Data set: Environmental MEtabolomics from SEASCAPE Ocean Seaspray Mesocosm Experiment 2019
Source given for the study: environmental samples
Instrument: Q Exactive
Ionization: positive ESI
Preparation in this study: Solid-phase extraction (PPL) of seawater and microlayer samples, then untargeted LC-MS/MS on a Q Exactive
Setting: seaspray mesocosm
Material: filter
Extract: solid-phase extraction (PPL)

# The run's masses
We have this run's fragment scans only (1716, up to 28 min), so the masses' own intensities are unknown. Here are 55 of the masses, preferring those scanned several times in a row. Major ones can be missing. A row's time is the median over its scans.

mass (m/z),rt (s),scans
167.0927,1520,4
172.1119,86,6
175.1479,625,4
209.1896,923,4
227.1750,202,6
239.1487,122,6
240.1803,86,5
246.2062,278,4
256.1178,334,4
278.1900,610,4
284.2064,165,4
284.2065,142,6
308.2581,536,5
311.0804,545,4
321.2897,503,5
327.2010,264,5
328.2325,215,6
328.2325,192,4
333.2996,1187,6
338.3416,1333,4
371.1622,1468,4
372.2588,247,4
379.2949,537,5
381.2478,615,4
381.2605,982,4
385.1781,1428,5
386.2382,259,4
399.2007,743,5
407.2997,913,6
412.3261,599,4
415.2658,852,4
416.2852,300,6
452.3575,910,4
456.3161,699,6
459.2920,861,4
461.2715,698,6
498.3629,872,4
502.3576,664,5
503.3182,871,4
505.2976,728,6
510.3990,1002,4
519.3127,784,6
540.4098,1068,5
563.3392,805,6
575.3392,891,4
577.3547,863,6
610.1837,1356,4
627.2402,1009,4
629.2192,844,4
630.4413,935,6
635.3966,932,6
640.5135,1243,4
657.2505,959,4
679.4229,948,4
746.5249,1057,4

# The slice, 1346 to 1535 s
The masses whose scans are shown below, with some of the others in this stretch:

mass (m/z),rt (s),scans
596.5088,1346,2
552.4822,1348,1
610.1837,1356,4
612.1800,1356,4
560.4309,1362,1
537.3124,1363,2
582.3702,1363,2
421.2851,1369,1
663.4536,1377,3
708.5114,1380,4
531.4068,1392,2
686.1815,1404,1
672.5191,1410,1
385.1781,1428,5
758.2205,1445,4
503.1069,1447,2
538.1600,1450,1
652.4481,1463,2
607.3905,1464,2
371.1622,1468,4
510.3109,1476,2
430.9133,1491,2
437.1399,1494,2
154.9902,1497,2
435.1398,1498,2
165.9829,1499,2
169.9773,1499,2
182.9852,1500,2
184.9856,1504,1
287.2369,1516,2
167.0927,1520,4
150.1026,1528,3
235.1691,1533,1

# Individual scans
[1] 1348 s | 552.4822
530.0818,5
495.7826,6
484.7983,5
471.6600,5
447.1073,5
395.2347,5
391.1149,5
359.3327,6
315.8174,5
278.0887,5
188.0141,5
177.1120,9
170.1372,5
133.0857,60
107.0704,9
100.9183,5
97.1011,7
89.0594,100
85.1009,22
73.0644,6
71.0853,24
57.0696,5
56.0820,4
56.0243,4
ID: Tentatively CCCCCCCCCCCCCCCCCCOCCOCCOCCOCCOCCOCCO or a related isomer (C30H62O7, [M+NH4]+). Class: Organooxygen compounds.
Peak assignments: m/z 57.0696 C4H9+; m/z 71.0853 C5H11+; m/z 73.0644 C4H9O+; m/z 85.1009 C6H13+; m/z 97.1011 C7H13+; m/z 107.0704 C4H11O3+

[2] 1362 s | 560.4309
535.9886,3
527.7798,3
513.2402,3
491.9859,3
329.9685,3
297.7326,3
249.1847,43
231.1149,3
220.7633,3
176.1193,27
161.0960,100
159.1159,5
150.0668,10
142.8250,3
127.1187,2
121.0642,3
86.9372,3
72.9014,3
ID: Candidate ion formulas, none certain: C34H58NO5+ 0.53. If C34H58NO5+: assigned ions: 249.1847 C16H25O2+, 161.0960 C11H13O+, 159.1159 C12H15+.

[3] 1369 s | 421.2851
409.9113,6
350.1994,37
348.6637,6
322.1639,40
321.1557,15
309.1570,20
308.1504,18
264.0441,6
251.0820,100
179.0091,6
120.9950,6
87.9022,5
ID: Likely formula C27H36N2O2 ([M+H]+, ion C27H37N2O2+). This scan alone may not settle the call.
Peak assignments: m/z 251.0820 C15H11N2O2+; m/z 308.1504 C19H20N2O2+•
Possible structures for C27H36N2O2 [M+H]+ (probability): CCCCCCCCNc1ccc(NCCCCC)c2c1C(=O)c1ccccc1C2=O (in silico), p=12%; 1-(2-ethylhexylamino)-4-(pentylamino)anthracene-9,10-dione, CCCCCNc1ccc(NCC(CC)CCCC)c2c1C(=O)c1ccccc1C2=O, p=5%; CCCCC(CC)CNc1ccc(NCCC(C)C)c2c1C(=O)c1ccccc1C2=O, p=3%; other, p=80%

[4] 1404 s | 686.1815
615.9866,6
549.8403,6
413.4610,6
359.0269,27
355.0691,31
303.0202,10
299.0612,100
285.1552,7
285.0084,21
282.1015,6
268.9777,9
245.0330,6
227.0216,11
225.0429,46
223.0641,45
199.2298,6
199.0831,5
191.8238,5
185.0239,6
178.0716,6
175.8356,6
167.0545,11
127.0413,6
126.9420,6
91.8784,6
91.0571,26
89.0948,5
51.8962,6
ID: Likely siloxane background ion.

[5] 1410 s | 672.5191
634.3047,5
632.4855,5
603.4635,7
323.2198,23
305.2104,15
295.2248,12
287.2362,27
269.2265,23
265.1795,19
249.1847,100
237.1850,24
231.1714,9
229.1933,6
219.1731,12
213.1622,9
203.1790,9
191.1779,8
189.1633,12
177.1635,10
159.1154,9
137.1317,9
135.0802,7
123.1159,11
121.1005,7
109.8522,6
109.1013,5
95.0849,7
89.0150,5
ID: Small ions: 135.0802 C9H11O+, 109.1013 C8H13+.

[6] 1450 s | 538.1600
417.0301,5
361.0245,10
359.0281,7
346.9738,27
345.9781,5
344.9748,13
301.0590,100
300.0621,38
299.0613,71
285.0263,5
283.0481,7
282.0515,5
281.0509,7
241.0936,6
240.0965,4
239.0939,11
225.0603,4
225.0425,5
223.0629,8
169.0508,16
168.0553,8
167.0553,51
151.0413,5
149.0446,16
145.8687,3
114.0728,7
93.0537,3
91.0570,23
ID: Small ions: 169.0508 C9H5N4+, 168.0553 C10H6N3+, 149.0446 C5H9O5+.

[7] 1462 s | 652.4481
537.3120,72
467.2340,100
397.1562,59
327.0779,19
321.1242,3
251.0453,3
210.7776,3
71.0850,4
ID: Candidate ion formulas, none certain: C40H63NO4P+ 0.28.

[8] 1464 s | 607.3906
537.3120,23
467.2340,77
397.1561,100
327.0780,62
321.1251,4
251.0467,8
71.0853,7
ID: Likely formula C38H55O4P ([M+H]+, ion C38H56O4P+). Class: Organic phosphoric acids and derivatives.
Peak assignments: m/z 71.0853 C5H11+; m/z 251.0467 C12H12O4P+; m/z 327.0780 C18H16O4P+; m/z 397.1561 C23H26O4P+; m/z 467.2340 C28H36O4P+; m/z 537.3120 C33H46O4P+
Possible structures for C38H55O4P [M+H]+ (probability): CCC(C)(C)c1ccc(OP(=O)(Oc2ccccc2)Oc2ccc(C(C)(C)CC)cc2C(C)(C)CC)c(C(C)(C)CC)c1 (in silico), p=11%; CCC(C)(C)c1ccc(OP(=O)(Oc2ccc(C(C)(C)CC)cc2)Oc2ccc(C(C)(C)CC)cc2C(C)(C)CC)cc1 (in silico), p=5%; other, p=84%

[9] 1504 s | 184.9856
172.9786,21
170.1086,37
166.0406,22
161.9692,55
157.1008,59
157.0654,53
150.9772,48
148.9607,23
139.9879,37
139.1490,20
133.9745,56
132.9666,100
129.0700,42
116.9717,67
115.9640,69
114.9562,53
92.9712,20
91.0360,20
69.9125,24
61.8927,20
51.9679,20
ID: Likely inorganic or metal-containing ion.

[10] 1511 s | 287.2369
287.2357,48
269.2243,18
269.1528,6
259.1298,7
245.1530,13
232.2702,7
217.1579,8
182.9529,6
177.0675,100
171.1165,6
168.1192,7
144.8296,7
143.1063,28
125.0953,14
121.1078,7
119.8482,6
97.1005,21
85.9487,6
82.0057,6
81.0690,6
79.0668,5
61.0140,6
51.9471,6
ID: Composition C20H31O+; not identified further. This scan alone may not settle the call. Much of the strong signal is not assigned to this ion.

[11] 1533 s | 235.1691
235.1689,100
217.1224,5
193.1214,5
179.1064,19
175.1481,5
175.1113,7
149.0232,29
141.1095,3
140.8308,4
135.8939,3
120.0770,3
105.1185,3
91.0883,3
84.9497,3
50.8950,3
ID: Composition C15H23O2+; not identified further. This scan alone may not settle the call.

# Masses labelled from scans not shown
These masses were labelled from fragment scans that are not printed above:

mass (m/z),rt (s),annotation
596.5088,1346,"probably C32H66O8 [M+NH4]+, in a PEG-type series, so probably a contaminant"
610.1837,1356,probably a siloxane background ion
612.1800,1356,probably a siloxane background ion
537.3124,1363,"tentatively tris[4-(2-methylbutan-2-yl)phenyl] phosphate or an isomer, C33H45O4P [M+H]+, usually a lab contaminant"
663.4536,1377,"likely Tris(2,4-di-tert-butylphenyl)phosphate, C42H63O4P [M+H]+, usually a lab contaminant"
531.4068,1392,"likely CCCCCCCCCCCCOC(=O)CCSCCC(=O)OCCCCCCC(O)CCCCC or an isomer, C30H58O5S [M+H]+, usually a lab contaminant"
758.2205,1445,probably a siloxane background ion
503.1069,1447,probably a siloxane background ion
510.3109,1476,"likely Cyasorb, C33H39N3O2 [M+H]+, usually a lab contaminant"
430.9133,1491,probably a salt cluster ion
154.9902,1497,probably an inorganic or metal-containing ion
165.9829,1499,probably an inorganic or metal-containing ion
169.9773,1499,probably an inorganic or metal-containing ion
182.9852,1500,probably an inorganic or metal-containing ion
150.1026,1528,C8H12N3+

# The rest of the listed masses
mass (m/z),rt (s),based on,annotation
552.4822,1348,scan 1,"tentatively CCCCCCCCCCCCCCCCCCOCCOCCOCCOCCOCCOCCO or an isomer, C30H62O7 [M+NH4]+, usually a lab contaminant"
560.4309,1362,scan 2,unknown
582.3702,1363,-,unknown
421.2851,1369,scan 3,probably C27H36N2O2 [M+H]+
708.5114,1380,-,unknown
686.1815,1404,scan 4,probably a siloxane background ion
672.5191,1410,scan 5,unknown
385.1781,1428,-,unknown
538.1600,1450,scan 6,unknown
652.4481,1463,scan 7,unknown
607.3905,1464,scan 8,probably C38H55O4P [M+H]+
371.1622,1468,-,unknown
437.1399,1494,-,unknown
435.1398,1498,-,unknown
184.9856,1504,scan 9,probably an inorganic or metal-containing ion
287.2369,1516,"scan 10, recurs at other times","probably C20H31O+ (the spectrum may be mixed) (perhaps background, or a peak's tail)"
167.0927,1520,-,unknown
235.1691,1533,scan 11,probably C15H23O2+